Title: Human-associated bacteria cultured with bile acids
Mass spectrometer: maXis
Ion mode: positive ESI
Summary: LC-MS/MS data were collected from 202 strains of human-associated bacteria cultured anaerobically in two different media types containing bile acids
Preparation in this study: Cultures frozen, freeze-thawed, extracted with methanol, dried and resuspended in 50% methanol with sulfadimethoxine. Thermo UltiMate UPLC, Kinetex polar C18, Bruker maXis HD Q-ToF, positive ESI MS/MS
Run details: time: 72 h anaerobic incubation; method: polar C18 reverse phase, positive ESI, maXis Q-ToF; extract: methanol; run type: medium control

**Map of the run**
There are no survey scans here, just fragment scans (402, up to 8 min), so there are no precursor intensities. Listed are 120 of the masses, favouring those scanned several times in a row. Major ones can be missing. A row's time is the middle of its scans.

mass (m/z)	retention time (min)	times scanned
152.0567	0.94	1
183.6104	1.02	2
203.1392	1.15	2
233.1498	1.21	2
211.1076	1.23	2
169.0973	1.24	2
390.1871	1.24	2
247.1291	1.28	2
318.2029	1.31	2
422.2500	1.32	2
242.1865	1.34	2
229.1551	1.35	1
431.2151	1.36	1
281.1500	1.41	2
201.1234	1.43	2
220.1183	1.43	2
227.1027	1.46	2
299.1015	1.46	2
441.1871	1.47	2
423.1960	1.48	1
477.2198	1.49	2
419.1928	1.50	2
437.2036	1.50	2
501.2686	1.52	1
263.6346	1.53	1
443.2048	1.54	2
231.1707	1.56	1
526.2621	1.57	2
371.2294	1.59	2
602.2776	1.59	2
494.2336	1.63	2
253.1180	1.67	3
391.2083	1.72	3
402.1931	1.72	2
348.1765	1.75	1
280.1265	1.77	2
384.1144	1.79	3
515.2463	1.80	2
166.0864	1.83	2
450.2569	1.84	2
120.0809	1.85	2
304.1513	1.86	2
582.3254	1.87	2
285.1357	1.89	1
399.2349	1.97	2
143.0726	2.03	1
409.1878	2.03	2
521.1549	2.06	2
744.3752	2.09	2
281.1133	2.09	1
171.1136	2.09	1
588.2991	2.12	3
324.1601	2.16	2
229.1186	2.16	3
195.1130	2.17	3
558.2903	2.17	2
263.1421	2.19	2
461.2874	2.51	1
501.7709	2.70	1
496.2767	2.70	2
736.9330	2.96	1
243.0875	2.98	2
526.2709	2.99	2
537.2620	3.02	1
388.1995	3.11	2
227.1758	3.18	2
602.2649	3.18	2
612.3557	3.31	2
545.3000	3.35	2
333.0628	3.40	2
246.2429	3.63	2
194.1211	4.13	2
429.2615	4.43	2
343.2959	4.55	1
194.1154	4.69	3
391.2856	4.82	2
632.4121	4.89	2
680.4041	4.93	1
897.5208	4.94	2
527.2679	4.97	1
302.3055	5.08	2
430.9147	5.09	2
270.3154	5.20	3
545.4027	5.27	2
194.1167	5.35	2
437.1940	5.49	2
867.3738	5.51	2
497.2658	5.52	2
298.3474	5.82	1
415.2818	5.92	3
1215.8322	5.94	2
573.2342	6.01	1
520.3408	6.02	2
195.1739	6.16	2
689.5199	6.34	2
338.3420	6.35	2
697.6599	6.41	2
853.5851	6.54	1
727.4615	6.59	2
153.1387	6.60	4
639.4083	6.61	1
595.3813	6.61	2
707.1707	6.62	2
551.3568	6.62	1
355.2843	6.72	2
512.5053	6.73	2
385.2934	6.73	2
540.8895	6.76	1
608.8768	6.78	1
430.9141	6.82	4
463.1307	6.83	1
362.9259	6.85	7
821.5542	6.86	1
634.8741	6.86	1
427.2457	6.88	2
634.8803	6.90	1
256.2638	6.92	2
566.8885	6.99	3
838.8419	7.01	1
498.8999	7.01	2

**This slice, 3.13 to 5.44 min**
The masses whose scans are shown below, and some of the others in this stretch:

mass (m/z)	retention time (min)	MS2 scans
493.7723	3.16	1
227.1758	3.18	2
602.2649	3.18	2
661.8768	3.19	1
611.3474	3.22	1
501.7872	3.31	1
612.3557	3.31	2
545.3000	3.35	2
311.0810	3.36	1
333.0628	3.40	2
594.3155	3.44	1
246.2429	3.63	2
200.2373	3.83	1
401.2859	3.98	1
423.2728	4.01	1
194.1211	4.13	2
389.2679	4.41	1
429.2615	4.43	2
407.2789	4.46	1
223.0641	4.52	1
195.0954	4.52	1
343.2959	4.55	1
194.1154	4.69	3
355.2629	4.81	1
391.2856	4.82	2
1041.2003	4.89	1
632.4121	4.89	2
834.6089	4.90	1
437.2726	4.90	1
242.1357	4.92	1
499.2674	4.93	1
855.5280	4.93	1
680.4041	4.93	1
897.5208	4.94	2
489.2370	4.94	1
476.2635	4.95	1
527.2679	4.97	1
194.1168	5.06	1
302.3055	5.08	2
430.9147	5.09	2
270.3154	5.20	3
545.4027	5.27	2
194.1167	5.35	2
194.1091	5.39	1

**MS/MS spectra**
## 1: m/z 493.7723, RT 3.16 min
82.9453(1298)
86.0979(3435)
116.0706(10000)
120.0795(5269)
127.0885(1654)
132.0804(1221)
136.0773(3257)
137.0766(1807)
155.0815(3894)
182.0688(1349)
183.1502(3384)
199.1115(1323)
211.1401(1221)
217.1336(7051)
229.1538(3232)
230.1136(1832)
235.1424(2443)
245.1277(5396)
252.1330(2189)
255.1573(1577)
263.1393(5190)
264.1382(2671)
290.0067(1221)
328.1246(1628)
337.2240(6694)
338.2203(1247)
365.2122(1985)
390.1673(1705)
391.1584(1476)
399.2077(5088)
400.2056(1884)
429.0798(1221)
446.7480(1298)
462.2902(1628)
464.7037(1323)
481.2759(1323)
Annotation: Small ions: 132.0804 C9H10N+, 116.0706 C5H10NO2+.

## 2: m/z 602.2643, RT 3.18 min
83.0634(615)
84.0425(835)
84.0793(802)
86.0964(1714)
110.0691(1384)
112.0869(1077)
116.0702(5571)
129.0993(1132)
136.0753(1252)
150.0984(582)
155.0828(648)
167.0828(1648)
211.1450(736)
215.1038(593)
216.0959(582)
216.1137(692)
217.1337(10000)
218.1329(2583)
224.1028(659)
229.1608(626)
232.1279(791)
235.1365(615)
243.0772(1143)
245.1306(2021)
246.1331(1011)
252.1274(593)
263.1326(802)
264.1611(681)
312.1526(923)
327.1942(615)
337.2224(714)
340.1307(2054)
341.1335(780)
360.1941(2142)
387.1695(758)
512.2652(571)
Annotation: Likely formula C29H39N5O7S ([M+H]+, ion C29H40N5O7S+). A better scan would help confirm this. (p = 0.91).
Peaks: m/z 243.0772 C13H11N2O3+ | m/z 235.1365 C11H23O3S+ | m/z 224.1028 C10H14N3O3+ | m/z 218.1329 C9H20N3OS+ | m/z 217.1337 C13H17N2O+ | m/z 216.1137 C12H14N3O+ | m/z 215.1038 C9H15N2O4+ | m/z 211.1450 C11H19N2O2+ | m/z 136.0753 C8H10NO+ | m/z 116.0702 C5H10NO2+ | m/z 112.0869 C5H10N3+ | m/z 86.0964 C5H12N+
Structure candidates for C29H39N5O7S [M+H]+, most likely first: 20% CSCCC(NC(=O)C1CCC(=O)N1)C(=O)N1CCCC1C(=O)NC(Cc1ccccc1)C(=O)N1CCCC1C(=O)O (in silico) | 80% something else

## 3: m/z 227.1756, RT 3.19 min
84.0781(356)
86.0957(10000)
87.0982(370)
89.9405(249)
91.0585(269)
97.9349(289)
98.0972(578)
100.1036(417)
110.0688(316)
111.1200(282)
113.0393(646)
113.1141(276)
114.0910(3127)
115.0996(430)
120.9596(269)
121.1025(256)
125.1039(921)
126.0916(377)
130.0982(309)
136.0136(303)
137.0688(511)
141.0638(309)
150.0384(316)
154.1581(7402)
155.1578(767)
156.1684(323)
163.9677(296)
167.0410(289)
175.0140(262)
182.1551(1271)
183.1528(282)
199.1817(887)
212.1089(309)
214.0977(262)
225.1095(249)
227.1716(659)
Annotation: Likely formula C12H22N2O2 ([M+H]+, ion C12H23N2O2+). (p = 0.94). Likely class: Carboxylic acids and derivatives.
Peaks: m/z 199.1817 C11H23N2O+ loss of CO | m/z 154.1581 C10H20N+ loss of C2H3NO2 | m/z 114.0910 C6H12NO+ loss of C6H11NO | m/z 113.0393 C9H5+ | m/z 98.0972 C6H12N+ loss of C6H11NO2 | m/z 86.0957 C5H12N+ loss of C7H11NO2
Structure candidates for C12H22N2O2 [M+H]+, most likely first: 51% Cyclo(L-leucyl-leucyl), CC(C)CC1NC(=O)C(CC(C)C)NC1=O | 4% Cyclo-(Leu-Ile), CCC(C)C1N=C(O)C(CC(C)C)N=C1O | 45% something else

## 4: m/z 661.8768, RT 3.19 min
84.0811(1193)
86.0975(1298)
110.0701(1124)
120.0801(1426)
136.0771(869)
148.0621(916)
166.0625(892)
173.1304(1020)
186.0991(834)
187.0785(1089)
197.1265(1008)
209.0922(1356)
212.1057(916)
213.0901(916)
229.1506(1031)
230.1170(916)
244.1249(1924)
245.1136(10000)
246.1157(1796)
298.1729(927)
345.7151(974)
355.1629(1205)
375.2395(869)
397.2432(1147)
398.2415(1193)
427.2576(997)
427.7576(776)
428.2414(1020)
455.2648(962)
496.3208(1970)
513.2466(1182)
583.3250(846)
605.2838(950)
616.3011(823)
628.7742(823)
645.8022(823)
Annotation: Small ions: 120.0801 C8H10N+, 84.0811 C5H10N+.

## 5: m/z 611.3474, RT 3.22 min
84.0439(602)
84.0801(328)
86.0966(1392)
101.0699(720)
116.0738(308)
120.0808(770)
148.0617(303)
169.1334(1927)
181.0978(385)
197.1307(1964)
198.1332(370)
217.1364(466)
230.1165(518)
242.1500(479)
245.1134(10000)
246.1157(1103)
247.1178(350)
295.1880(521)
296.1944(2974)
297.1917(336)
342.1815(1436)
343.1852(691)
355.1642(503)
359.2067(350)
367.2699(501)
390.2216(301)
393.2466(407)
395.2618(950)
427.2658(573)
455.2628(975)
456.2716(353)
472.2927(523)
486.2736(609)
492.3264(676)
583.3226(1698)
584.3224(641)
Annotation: Small ions: 120.0808 C8H10N+, 86.0966 C5H12N+, 84.0439 C4H6NO+.

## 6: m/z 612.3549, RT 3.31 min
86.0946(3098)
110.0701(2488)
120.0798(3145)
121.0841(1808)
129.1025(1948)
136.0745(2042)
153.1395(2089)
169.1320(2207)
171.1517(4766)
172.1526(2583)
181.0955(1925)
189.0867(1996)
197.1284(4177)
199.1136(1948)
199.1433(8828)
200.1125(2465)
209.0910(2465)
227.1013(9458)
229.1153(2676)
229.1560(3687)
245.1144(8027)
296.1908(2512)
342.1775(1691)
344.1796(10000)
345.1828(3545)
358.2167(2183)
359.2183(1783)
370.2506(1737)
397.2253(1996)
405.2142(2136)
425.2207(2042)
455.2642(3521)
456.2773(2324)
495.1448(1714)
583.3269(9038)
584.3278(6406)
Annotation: Small ions: 153.1395 C9H17N2+, 129.1025 C6H13N2O+, 120.0798 C8H10N+.

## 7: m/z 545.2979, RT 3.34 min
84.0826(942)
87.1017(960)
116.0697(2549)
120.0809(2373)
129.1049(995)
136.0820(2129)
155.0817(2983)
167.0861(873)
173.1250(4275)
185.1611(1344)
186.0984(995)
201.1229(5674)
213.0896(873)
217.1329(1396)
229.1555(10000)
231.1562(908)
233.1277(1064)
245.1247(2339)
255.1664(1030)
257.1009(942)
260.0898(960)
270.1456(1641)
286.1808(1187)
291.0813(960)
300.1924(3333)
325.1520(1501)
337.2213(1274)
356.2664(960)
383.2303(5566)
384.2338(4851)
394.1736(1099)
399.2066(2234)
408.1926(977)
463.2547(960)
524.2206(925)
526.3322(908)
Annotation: Small ions: 120.0809 C8H10N+, 116.0697 C5H10NO2+.

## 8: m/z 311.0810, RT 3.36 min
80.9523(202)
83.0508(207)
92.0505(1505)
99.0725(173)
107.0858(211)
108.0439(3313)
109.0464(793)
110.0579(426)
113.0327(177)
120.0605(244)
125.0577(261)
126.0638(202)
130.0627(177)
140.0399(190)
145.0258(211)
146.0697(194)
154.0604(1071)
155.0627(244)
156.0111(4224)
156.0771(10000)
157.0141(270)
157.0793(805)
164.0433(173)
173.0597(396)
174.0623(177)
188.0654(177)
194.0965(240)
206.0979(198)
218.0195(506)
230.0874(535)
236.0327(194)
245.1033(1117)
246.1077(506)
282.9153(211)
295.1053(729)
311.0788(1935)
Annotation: Likely Sulfadimethoxine, COc1cc(NS(=O)(=O)c2ccc(N)cc2)nc(OC)n1 (C12H14N4O4S, [M+H]+). (p = 0.77). Likely class: Benzene and substituted derivatives.
Peaks: m/z 311.0788 C12H15N4O4S+ (precursor) | m/z 245.1033 C12H13N4O2+ loss of H2O2S | m/z 156.0771 C6H10N3O2+ loss of C6H5NO2S | m/z 156.0111 C6H6NO2S+ loss of C6H9N3O2 | m/z 154.0604 C6H8N3O2+ loss of C6H7NO2S | m/z 108.0439 C6H6NO+
Structure candidates for C12H14N4O4S [M+H]+, most likely first: 77% Sulfadimethoxine, COc1cc(NS(=O)(=O)c2ccc(N)cc2)nc(OC)n1 | 9% sulphamoprine, COc1cc(OC)nc(NS(=O)(=O)c2ccc(N)cc2)n1 | 5% Sulfadoxine, COc1ncnc(NS(=O)(=O)c2ccc(N)cc2)c1OC | 9% something else

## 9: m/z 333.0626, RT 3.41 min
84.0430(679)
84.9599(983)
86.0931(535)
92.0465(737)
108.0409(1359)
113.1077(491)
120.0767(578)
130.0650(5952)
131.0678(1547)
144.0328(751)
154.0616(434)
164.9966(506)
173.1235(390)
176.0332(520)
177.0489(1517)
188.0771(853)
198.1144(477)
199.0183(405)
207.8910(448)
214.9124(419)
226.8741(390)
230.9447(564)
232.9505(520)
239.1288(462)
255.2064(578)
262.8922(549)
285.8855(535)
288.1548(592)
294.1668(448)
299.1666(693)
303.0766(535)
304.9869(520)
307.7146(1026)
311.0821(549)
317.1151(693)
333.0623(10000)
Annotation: Elutes with scan 8, and together they fit one molecule, C12H14N4O4S, as [M+H]+ there and [M+Na]+ here. Tentatively Sulfadimethoxine, COc1cc(NS(=O)(=O)c2ccc(N)cc2)nc(OC)n1 (C12H14N4O4S, [M+Na]+). (p = 0.52). Likely class: Benzene and substituted derivatives. Another ion of the same compound would help confirm this.
Peaks: m/z 333.0623 C12H14N4NaO4S+ (precursor) | m/z 177.0489 C9H9N2S+ loss of C3H5N2NaO4 | m/z 164.9966 C3H5N2O4S+ loss of C9H9N2Na | m/z 154.0616 C6H8N3O2+ loss of C6H6NNaO2S | m/z 130.0650 C9H8N+ | m/z 120.0767 C3H10N3O2+ | m/z 92.0465 C4H7NNa+

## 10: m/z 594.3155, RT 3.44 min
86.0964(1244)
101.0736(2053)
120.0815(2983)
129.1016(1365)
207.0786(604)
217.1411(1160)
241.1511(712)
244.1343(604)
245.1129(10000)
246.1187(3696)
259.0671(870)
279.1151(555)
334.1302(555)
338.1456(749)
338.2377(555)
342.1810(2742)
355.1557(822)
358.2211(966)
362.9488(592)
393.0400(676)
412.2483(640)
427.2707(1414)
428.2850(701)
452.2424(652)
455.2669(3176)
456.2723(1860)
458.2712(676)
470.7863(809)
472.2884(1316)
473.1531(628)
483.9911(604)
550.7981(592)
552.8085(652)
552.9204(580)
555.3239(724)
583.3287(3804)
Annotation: Small ions: 120.0815 C8H10N+, 86.0964 C5H12N+.

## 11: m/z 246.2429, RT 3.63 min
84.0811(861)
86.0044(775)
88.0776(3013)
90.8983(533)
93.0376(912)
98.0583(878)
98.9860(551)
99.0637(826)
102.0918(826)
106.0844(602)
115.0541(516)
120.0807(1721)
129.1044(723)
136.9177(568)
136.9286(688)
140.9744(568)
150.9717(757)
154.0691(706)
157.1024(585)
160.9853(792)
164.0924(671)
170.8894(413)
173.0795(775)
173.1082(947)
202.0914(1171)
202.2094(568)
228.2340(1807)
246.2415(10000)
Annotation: Best ion formula, uncertain: C14H32NO2+.

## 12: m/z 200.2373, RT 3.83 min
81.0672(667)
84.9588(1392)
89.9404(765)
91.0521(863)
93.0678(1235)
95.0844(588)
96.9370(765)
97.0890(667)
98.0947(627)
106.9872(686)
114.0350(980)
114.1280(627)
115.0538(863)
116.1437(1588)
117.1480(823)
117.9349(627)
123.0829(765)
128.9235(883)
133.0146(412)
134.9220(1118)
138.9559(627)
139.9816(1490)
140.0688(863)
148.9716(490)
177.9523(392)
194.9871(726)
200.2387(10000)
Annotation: Best ion formula, uncertain: C13H30N+.

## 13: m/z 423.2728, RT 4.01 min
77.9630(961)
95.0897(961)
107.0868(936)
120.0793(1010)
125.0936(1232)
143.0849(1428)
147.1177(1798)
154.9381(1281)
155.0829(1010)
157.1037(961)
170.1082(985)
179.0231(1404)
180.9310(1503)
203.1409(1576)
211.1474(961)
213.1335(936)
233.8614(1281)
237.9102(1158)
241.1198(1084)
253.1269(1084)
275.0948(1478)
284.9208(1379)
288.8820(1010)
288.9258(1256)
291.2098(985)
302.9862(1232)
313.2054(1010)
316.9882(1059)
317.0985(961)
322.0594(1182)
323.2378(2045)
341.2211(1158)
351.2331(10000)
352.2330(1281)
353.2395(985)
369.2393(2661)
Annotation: Mass differences fit 3 H2O to 369.2393. Small ions: 147.1177 C11H15+, 143.0849 C11H11+.

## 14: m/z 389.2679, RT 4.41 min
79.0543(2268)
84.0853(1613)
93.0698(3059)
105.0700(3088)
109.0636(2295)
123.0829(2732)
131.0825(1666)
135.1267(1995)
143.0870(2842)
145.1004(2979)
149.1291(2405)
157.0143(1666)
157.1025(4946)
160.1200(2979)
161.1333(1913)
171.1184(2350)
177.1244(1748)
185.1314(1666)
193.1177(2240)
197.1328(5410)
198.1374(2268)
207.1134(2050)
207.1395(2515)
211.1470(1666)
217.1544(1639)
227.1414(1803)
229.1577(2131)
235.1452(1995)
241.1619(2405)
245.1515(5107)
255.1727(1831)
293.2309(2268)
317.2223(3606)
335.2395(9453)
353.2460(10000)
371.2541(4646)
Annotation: Ion formula C24H37O4+; adduct and structure open.

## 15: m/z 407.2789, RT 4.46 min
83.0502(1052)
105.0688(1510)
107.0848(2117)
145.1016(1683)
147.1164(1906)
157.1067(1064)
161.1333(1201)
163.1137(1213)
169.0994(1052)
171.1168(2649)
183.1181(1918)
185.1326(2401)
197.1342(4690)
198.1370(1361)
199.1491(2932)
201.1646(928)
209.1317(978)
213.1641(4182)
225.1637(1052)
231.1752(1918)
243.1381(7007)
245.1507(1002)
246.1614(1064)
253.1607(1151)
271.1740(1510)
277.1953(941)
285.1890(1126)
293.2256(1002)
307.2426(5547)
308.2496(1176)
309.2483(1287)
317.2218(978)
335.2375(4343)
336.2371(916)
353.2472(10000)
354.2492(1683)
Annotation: Tentative: 3-alpha-7-beta-12-keto (C24H38O5, [M+H]+), CC(CCC(=O)O)C1CCC2C3C(O)CC4CC(O)CCC4(C)C3CC(=O)C12C, or a close isomer.
Peaks: m/z 353.2472 C24H33O2+ loss of 3 H2O | m/z 335.2375 C24H31O+ | m/z 307.2426 C23H31+ | m/z 231.1752 C16H23O+ loss of C8H16O4 | m/z 213.1641 C16H21+ loss of C8H18O5 | m/z 209.1317 C16H17+ | m/z 199.1491 C15H19+ | m/z 185.1326 C14H17+ | m/z 171.1168 C13H15+ | m/z 161.1333 C12H17+ | m/z 147.1164 C11H15+ | m/z 145.1016 C11H13+ | m/z 107.0848 C8H11+

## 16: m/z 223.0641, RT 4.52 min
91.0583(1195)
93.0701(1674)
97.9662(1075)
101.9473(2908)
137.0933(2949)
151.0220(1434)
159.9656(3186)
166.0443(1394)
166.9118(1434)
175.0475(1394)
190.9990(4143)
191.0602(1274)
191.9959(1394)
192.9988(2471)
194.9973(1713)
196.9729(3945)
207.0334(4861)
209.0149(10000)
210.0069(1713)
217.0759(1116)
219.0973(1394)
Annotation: Best ion formula, uncertain: C9H19S3+. A better scan would help confirm this. Much of the strong signal is not assigned to this ion.

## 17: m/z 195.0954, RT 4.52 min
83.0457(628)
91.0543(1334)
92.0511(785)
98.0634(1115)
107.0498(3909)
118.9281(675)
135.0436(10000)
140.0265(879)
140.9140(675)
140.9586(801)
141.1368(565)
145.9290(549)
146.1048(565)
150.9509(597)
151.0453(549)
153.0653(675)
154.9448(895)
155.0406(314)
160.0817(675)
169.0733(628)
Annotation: Small ions: 91.0543 C7H7+.

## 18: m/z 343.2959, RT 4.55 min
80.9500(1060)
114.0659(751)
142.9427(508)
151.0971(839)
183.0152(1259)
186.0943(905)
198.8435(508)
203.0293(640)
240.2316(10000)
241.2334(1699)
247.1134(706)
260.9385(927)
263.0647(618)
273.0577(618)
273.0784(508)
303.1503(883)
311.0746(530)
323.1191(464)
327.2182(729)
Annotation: Ion formula C19H39N2O3+; adduct and structure open. (p = 0.92). Likely class: Carboxylic acids and derivatives.
Peaks: m/z 240.2316 C15H30NO+ loss of C4H9NO2

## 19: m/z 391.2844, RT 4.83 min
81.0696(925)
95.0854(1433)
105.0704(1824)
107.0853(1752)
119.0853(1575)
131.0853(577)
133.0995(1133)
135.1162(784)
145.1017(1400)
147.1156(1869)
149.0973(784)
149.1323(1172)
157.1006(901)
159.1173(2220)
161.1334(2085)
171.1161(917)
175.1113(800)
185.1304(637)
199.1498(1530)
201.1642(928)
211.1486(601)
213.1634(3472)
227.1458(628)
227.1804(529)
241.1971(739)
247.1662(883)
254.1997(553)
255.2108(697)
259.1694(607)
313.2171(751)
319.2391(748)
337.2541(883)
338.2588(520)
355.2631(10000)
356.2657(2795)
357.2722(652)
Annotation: Putatively cholic acid (C24H40O5, [M+H-H2O]+): CC(CCC(=O)O)C1CCC2C3C(O)CC4CC(O)CCC4(C)C3CC(O)C12C The isomer Cygnocholic acid (CC(CCC(=O)O)C1CC(O)C2C3C(O)CC4CC(O)CCC4(C)C3CCC12C) fits about as well. (Lipids and lipid-like molecules > Steroids and steroid derivatives).
Peaks: m/z 355.2631 C24H35O2+ loss of 2 H2O | m/z 337.2541 C24H33O+ loss of 3 H2O | m/z 259.1694 C17H23O2+ loss of C7H16O2 | m/z 255.2108 C19H27+ loss of C5H12O4 | m/z 227.1804 C17H23+ loss of C7H16O4 | m/z 213.1634 C16H21+ loss of C8H18O4 | m/z 211.1486 C16H19+ | m/z 201.1642 C15H21+ loss of C9H18O4 | m/z 175.1113 C12H15O+ | m/z 171.1161 C13H15+ | m/z 161.1334 C12H17+ | m/z 159.1173 C12H15+ | m/z 157.1006 C12H13+ | m/z 149.1323 C11H17+ | m/z 145.1017 C11H13+ | m/z 135.1162 C10H15+ | m/z 131.0853 C10H11+ | m/z 119.0853 C9H11+ | m/z 107.0853 C8H11+ | m/z 105.0704 C8H9+ | m/z 95.0854 C7H11+

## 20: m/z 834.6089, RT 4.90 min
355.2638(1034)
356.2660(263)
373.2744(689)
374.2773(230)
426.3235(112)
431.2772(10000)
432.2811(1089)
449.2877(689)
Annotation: Best ion formula, uncertain: C48H84NO10+. (p = 0.61).
Peaks: m/z 449.2877 C26H41O6+ | m/z 431.2772 C26H39O5+ | m/z 373.2744 C24H37O3+ | m/z 355.2638 C24H35O2+

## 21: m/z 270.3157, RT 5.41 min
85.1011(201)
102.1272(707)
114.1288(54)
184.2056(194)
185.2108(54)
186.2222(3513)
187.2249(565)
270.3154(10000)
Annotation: Ion formula C18H40N+; adduct and structure open. (p = 1.00). Likely class: Organonitrogen compounds.
Peaks: m/z 270.3154 C18H40N+ (precursor) | m/z 186.2222 C12H28N+ loss of C6H12 | m/z 184.2056 C12H26N+ loss of C6H14 | m/z 102.1272 C6H16N+ loss of C12H24 | m/z 85.1011 C6H13+ loss of C12H27N

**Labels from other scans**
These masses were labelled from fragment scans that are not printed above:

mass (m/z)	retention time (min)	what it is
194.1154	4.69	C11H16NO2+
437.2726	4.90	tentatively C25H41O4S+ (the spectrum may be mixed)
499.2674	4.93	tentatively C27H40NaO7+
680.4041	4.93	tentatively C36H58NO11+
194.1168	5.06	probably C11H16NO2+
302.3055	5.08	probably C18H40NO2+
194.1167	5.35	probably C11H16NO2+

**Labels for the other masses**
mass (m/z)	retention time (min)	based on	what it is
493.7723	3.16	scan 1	unknown
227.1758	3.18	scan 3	probably C12H22N2O2 [M+H]+
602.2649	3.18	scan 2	probably C29H39N5O7S [M+H]+
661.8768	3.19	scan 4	unknown
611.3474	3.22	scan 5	unknown
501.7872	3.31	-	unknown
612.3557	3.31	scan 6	unknown
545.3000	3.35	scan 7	unknown
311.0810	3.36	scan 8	likely Sulfadimethoxine, C12H14N4O4S [M+H]+, often an added standard
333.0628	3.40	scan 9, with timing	probably [M+Na]+ of the molecule that gives 311.0810 (likely Sulfadimethoxine), often an added standard
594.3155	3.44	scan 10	unknown
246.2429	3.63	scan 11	tentatively C14H32NO2+
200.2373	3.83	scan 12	tentatively C13H30N+
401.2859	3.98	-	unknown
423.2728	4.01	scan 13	unknown
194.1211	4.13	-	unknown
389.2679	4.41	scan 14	probably C24H37O4+
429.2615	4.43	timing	probably [M+Na]+ of the molecule that gives 407.2789 (tentatively 3-alpha-7-beta-12-keto or an isomer)
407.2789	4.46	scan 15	tentatively 3-alpha-7-beta-12-keto or an isomer, C24H38O5 [M+H]+
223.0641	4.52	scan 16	tentatively C9H19S3+ (the spectrum may be mixed)
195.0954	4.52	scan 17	unknown
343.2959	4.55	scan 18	C19H39N2O3+
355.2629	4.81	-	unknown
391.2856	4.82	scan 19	putatively cholic acid or an isomer, C24H40O5 [M+H-H2O]+
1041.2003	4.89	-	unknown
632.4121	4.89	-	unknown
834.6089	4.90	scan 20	tentatively C48H84NO10+
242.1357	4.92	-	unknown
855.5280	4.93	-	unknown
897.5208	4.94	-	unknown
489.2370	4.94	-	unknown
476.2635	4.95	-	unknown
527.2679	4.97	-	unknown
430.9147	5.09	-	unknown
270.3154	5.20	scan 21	C18H40N+
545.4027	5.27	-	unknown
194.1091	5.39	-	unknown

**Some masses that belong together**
- At 3.36 min, 2 masses probably come from one molecule, likely Sulfadimethoxine (C12H14N4O4S), often an added standard: 311.0810 [M+H]+ and 333.0628 [M+Na]+.
- At 4.46 min, 2 masses probably come from one molecule, tentatively 3-alpha-7-beta-12-keto or an isomer (C24H38O5): 407.2789 [M+H]+ and 429.2615 [M+Na]+.